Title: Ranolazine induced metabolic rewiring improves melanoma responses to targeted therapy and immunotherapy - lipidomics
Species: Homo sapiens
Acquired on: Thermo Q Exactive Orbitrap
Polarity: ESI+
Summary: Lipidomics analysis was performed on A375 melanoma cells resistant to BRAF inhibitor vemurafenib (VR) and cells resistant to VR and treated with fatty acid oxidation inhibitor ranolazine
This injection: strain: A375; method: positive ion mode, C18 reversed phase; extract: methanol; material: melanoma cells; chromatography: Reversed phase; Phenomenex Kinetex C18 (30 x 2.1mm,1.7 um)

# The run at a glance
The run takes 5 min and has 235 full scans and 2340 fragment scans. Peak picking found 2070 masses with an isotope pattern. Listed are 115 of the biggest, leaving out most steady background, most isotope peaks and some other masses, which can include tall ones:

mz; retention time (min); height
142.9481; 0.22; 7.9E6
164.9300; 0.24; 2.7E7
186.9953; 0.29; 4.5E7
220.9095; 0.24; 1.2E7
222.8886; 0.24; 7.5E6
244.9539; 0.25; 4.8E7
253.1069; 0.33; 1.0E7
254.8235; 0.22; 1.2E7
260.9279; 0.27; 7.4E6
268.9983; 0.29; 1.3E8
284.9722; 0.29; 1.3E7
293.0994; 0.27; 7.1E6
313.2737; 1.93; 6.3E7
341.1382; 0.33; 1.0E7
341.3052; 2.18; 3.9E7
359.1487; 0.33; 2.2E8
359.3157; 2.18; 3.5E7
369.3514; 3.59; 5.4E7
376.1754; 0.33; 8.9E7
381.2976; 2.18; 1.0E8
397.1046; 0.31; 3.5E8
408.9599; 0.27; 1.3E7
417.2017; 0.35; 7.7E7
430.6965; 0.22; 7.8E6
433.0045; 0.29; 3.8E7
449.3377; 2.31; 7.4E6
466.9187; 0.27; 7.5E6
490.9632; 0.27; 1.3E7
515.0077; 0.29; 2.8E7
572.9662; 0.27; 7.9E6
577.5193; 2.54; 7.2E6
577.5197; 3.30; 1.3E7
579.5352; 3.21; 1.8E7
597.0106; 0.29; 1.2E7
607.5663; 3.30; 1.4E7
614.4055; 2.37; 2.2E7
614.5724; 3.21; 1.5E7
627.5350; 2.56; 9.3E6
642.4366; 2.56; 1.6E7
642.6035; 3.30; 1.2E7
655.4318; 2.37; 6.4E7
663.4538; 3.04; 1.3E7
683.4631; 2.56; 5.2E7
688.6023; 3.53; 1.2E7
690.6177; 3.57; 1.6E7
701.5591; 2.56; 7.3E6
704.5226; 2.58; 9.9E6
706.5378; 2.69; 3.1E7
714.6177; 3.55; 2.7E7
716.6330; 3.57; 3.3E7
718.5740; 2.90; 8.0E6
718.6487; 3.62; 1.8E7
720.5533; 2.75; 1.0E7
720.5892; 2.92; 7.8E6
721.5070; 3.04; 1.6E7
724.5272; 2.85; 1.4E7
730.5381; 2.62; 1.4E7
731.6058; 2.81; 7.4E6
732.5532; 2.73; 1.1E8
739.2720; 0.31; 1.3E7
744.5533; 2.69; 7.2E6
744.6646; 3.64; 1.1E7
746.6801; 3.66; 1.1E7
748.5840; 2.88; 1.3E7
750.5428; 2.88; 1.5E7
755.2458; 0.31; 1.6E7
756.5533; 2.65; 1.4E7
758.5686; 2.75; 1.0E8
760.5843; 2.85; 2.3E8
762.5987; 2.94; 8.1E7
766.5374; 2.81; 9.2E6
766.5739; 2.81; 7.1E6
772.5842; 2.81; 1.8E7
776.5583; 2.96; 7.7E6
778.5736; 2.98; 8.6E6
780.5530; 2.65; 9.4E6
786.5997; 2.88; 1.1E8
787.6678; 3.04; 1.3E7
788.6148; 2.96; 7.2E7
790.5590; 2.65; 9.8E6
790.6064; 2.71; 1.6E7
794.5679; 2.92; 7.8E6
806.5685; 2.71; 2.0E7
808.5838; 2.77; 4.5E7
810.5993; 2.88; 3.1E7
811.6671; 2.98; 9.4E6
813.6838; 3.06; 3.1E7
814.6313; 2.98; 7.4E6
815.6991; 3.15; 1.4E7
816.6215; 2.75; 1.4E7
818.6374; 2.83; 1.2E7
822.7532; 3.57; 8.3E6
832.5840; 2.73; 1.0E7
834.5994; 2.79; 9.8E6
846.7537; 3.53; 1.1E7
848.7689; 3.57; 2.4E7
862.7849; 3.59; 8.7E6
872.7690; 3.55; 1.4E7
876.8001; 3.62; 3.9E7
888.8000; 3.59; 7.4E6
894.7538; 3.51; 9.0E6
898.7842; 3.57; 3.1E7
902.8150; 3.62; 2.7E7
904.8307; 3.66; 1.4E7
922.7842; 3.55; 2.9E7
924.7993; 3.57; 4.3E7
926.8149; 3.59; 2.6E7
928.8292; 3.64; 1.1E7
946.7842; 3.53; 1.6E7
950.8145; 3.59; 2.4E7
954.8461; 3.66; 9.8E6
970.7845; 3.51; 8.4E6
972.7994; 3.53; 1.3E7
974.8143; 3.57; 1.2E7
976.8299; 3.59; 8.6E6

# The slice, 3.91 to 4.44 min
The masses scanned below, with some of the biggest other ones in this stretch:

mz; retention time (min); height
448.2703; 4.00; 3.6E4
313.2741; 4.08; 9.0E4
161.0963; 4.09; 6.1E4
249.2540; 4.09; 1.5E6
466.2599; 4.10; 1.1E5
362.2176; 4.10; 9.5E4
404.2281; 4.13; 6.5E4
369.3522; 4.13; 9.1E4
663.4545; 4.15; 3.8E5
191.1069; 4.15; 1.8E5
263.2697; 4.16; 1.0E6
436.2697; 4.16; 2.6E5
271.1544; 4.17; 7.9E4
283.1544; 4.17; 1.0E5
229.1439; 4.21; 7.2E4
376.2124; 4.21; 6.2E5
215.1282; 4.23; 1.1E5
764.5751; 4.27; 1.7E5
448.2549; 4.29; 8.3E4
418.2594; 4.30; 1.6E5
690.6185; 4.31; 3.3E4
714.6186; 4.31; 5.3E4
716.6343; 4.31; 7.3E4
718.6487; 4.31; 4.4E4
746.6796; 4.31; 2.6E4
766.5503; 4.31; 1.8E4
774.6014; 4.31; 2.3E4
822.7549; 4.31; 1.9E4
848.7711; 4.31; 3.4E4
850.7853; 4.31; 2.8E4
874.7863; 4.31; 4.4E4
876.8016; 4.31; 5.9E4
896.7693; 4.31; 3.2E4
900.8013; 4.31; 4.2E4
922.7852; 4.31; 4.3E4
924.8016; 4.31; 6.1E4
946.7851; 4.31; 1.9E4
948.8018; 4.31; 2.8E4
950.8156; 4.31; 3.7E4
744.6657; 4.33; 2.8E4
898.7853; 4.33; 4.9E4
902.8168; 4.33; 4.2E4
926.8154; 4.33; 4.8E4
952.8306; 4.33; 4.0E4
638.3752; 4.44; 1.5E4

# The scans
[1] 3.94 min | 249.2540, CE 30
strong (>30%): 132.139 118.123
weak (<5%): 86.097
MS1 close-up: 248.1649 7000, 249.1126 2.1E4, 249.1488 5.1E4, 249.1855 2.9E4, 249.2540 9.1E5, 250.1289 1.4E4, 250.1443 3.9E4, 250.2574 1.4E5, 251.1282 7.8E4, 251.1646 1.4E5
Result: By mass alone: 132.139 C7H18NO+, 118.123 C6H16NO+. No confident formula. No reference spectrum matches.

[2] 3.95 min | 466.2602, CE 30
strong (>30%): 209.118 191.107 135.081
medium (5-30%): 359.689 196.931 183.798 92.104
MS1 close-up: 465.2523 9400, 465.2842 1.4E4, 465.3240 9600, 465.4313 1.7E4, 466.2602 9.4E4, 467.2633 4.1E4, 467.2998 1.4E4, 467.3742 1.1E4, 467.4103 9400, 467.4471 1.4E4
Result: C28H36NO5+; most likely C28H32O5 as [M+NH4]+. No structure assigned. Class: Benzene and substituted derivatives.
Peaks:
- 135.081 C9H11O+
- 191.107 C12H15O2+
- 209.118 C12H17O3+
Structure candidates for C28H32O5 [M+NH4]+, most likely first:
- CC(C)(c1ccc(OCC(O)COCc2ccccc2)cc1)c1ccc(OCC2CO2)cc1 (in silico) (0.19)
- something else (0.81)

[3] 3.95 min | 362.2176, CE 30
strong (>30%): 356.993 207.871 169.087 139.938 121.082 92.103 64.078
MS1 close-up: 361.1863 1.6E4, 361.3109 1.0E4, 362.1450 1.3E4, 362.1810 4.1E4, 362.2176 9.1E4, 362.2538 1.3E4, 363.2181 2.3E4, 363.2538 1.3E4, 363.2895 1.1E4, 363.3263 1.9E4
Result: Best ion formula, uncertain: C17H32NO7+. This scan alone may not settle the call. Some main peaks are unassigned, so the spectrum may be mixed.

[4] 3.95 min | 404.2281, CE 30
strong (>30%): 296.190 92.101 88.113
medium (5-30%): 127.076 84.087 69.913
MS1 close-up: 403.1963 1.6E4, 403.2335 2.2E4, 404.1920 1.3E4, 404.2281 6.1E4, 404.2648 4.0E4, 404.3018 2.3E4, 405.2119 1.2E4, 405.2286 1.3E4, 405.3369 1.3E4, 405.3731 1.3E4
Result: By mass alone: 127.076 C7H11O2+, 88.113 C5H14N+. No confident formula. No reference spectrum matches. The spectrum may be mixed.

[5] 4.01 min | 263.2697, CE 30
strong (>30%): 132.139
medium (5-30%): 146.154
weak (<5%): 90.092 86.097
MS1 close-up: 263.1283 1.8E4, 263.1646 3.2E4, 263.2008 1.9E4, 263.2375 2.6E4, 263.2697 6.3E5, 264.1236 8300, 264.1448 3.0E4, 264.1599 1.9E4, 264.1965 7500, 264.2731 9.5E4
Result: Possibly a dimer of the ion at 132.139. By mass alone: 146.154 C8H20NO+, 132.139 C7H18NO+. No confident formula. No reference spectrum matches.

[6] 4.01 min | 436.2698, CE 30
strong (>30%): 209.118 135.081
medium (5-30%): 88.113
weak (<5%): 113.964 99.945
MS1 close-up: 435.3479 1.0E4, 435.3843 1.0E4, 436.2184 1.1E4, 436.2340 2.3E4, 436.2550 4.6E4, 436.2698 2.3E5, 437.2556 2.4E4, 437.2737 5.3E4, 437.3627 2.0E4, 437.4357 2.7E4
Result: C24H38NO6+; most likely C24H34O6 as [M+NH4]+. No structure assigned. Class: Benzene and substituted derivatives.
Peaks:
- 135.081 C9H11O+
- 209.118 C12H17O3+
Structure candidates for C24H34O6 [M+NH4]+, most likely first:
- CC(C)OCC(O)COc1ccc(C(C)(C)c2ccc(OCC(O)CO)cc2)cc1 (0.46)
- something else (0.54)

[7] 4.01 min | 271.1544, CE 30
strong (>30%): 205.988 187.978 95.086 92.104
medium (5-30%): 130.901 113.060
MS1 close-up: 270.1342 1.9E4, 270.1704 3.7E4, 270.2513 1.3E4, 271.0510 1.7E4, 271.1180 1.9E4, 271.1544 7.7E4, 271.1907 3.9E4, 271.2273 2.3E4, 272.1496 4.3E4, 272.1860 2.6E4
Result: Best ion formula, uncertain: C14H23O5+. This ion alone may not settle the call. Some main peaks are unassigned, so the spectrum may be mixed. The spectrum may be mixed.

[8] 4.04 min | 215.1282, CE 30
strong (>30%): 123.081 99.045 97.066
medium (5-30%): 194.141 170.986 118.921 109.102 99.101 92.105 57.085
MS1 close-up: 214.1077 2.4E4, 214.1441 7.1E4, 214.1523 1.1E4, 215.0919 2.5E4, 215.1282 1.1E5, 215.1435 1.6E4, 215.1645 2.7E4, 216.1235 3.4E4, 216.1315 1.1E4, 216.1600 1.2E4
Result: Best ion formula, uncertain: C11H19O4+.
Peaks:
- 97.066 C6H9O+ (C5H10O3 lost)
- 99.045 C5H7O2+ (C6H12O2 lost)
- 109.102 C8H13+ (C3H6O4 lost)
- 123.081 C8H11O+ (C3H8O3 lost)

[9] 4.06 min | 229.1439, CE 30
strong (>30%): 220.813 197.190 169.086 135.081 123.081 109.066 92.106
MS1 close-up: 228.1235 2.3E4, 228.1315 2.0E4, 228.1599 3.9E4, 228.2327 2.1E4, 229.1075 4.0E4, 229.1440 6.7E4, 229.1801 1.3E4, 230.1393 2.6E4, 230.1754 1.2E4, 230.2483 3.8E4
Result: C12H21O4+; most likely C12H20O4 as [M+H]+. No structure assigned. The spectrum may be mixed.
Peaks:
- 109.066 C7H9O+ (C5H12O3 lost)
- 123.081 C8H11O+ (C4H10O3 lost)
- 135.081 C9H11O+
- 169.086 C9H13O3+ (C3H8O lost)

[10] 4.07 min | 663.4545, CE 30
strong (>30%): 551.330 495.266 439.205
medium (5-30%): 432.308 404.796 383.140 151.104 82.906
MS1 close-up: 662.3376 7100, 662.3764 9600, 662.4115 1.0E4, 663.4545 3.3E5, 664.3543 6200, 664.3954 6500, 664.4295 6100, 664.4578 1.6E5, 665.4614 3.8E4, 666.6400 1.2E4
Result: Ion formula C42H64O4P+; adduct and structure open. This scan alone may not settle the call.

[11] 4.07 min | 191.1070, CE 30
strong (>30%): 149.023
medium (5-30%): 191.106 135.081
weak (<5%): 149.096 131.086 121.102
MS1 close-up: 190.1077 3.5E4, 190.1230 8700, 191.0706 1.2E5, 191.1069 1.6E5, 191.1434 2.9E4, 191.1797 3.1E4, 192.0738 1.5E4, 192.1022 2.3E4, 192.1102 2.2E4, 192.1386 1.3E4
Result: Ion formula C12H15O2+; adduct and structure open. This ion alone may not settle the call. Some main peaks are unassigned, so the spectrum may be mixed. The spectrum may be mixed.

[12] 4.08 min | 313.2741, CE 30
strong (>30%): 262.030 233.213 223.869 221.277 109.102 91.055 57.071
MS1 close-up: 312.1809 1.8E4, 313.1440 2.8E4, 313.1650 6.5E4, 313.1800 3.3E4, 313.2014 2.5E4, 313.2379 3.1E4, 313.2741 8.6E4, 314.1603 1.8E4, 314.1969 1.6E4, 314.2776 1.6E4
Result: Best ion formula, uncertain: C19H37O3+. The spectrum may be mixed.
Peaks:
- 57.071 C4H9+
- 91.055 C7H7+
- 109.102 C8H13+
- 233.213 C13H29O3+ (C6H8 lost)
Structure candidates for C19H36O3 [M+H]+, most likely first:
- Methyl-11-Ketostearat, CCCCCCCC(=O)CCCCCCCCCC(=O)OC (0.20)
- Octadecanoic acid, 8-oxo-, methyl ester, CCCCCCCCCCC(=O)CCCCCCC(=O)OC (0.12)
- Methyl 5-oxooctadecanoate, CCCCCCCCCCCCCC(=O)CCCC(=O)OC (0.10)
- Methyl 9-oxooctadecanoate, CCCCCCCCCC(=O)CCCCCCCC(=O)OC (0.08)
- something else (0.50)

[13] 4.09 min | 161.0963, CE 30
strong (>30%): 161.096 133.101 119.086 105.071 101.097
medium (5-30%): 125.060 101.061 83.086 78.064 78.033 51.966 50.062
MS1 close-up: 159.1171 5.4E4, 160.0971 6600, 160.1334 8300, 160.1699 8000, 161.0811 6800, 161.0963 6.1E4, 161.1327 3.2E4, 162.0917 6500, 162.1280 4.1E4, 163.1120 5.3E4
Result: Ion formula C11H13O+; adduct and structure open.
Peaks:
- 105.071 C8H9+ (C3H4O lost)
- 119.086 C9H11+ (C2H2O lost)
- 133.101 C10H13+ (CO lost)
- 161.096 C11H13O+ (precursor)

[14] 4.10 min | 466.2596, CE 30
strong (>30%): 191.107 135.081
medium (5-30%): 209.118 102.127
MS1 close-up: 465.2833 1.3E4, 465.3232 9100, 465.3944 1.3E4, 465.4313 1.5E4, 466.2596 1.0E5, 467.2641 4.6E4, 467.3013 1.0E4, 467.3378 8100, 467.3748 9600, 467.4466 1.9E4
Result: Best ion formula, uncertain: C28H36NO5+.
Peaks:
- 135.081 C9H11O+
- 191.107 C12H15O2+
- 209.118 C12H17O3+
Structure candidates for C28H32O5 [M+NH4]+, most likely first:
- Cc1ccc(OCC(O)COc2ccc(C(C)(C)c3ccc(OCC4CO4)cc3)cc2)cc1 (0.14)
- something else (0.86)

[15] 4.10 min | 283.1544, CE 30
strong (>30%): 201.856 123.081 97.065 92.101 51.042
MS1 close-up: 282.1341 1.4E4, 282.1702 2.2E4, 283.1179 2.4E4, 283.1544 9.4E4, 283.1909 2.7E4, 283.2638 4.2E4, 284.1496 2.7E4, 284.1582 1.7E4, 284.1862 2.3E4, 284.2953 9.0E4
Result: Best ion formula, uncertain: C15H23O5+. The spectrum may be mixed.
Peaks:
- 97.065 C6H9O+ (C9H14O4 lost)
- 123.081 C8H11O+ (C7H12O4 lost)

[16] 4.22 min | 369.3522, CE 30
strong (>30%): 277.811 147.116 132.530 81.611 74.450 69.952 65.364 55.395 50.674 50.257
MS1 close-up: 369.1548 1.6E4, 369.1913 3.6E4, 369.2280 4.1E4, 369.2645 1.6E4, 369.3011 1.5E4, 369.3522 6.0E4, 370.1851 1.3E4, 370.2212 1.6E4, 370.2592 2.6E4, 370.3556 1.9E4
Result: Best ion formula, uncertain: C27H45+. This scan alone may not settle the call. Some main peaks are unassigned, so the spectrum may be mixed. The spectrum may be mixed.

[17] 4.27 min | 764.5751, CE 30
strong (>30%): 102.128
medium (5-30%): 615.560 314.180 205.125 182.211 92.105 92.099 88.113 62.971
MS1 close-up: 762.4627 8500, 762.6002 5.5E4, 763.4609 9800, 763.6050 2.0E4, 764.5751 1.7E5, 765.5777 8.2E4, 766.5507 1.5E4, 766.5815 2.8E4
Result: By mass alone: 102.128 C6H16N+, 88.113 C5H14N+. No confident formula. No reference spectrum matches.

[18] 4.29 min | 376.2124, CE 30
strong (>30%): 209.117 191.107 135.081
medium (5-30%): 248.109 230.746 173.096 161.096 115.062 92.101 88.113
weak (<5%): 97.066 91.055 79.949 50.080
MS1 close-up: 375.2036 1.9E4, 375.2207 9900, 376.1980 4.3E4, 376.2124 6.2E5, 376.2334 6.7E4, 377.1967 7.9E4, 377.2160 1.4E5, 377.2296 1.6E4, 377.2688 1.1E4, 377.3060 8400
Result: Ion formula C21H30NO5+; adduct and structure open. This ion alone may not settle the call.
Peaks:
- 88.113 C5H14N+
- 91.055 C7H7+
- 135.081 C9H11O+
- 161.096 C11H13O+
- 191.107 C12H15O2+ (C9H15NO3 lost)

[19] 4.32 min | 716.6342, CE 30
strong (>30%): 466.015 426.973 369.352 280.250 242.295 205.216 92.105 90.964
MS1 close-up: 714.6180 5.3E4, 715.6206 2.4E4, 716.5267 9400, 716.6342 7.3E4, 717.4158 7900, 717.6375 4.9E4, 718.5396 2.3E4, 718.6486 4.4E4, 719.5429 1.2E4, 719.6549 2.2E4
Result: Level 3: CE 22:5 | C49H78O2 | [M+NH4]+.
Peaks:
- 369.352 C27H45+

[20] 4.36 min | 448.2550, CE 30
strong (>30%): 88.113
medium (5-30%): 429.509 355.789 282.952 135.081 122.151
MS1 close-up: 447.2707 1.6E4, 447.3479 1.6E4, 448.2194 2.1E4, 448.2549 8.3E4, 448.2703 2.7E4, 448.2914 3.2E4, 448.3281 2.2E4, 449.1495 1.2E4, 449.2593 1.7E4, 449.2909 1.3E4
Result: By mass alone: 88.113 C5H14N+. Candidate ion formulas, none certain: C21H38NO9+, score 0.20. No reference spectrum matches. The spectrum may be mixed.

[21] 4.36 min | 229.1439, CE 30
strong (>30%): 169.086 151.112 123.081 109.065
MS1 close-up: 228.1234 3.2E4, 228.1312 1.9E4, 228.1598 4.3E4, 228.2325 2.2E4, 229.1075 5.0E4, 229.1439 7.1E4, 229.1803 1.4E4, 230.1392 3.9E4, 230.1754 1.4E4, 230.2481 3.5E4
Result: Best ion formula, uncertain: C12H21O4+. The spectrum may be mixed.
Peaks:
- 109.065 C7H9O+ (C5H12O3 lost)
- 123.081 C8H11O+ (C4H10O3 lost)
- 151.112 C10H15O+ (C2H6O3 lost)

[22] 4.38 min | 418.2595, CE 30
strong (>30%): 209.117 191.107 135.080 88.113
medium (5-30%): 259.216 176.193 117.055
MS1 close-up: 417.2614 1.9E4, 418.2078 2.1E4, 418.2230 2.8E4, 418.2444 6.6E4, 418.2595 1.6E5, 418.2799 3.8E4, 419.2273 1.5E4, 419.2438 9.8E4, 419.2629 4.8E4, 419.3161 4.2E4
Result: Ion formula C24H36NO5+; adduct and structure open. The spectrum may be mixed.

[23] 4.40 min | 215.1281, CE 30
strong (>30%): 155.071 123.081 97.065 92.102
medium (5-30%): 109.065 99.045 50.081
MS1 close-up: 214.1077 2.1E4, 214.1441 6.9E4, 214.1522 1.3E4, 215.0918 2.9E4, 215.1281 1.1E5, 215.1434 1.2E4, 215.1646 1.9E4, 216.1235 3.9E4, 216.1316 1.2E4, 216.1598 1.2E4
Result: Best ion formula, uncertain: C11H19O4+.
Peaks:
- 97.065 C6H9O+ (C5H10O3 lost)
- 99.045 C5H7O2+ (C6H12O2 lost)
- 109.065 C7H9O+ (C4H10O3 lost)
- 123.081 C8H11O+ (C3H8O3 lost)
- 155.071 C8H11O3+ (C3H8O lost)

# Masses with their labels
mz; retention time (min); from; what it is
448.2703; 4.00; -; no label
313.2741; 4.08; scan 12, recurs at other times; tentatively C19H37O3+ (the spectrum may be mixed) (perhaps background, or a peak's tail)
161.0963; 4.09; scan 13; C11H13O+
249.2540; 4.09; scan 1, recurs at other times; no label (perhaps background, or a peak's tail)
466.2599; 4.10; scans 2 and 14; probably C28H32O5 [M+NH4]+
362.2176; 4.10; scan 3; tentatively C17H32NO7+ (the spectrum may be mixed)
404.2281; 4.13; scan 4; no label
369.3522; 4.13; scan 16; tentatively C27H45+ (the spectrum may be mixed)
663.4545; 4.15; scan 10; probably C42H64O4P+
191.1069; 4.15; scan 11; probably C12H15O2+ (the spectrum may be mixed)
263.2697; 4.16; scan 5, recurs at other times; no label (perhaps background, or a peak's tail)
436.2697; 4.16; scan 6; probably C24H34O6 [M+NH4]+
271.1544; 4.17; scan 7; tentatively C14H23O5+ (the spectrum may be mixed)
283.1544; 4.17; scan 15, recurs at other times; tentatively C15H23O5+ (the spectrum may be mixed) (perhaps background, or a peak's tail)
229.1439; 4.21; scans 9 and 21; probably C12H20O4 [M+H]+ (the spectrum may be mixed)
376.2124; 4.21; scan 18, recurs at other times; probably C21H30NO5+ (perhaps background, or a peak's tail)
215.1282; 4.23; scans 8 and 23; tentatively C11H19O4+
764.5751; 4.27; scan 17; no label
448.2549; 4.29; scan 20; no label
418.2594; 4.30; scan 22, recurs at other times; probably C24H36NO5+ (the spectrum may be mixed) (perhaps background, or a peak's tail)
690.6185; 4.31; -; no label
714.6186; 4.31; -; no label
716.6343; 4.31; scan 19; CE 22:5, C49H78O2 [M+NH4]+
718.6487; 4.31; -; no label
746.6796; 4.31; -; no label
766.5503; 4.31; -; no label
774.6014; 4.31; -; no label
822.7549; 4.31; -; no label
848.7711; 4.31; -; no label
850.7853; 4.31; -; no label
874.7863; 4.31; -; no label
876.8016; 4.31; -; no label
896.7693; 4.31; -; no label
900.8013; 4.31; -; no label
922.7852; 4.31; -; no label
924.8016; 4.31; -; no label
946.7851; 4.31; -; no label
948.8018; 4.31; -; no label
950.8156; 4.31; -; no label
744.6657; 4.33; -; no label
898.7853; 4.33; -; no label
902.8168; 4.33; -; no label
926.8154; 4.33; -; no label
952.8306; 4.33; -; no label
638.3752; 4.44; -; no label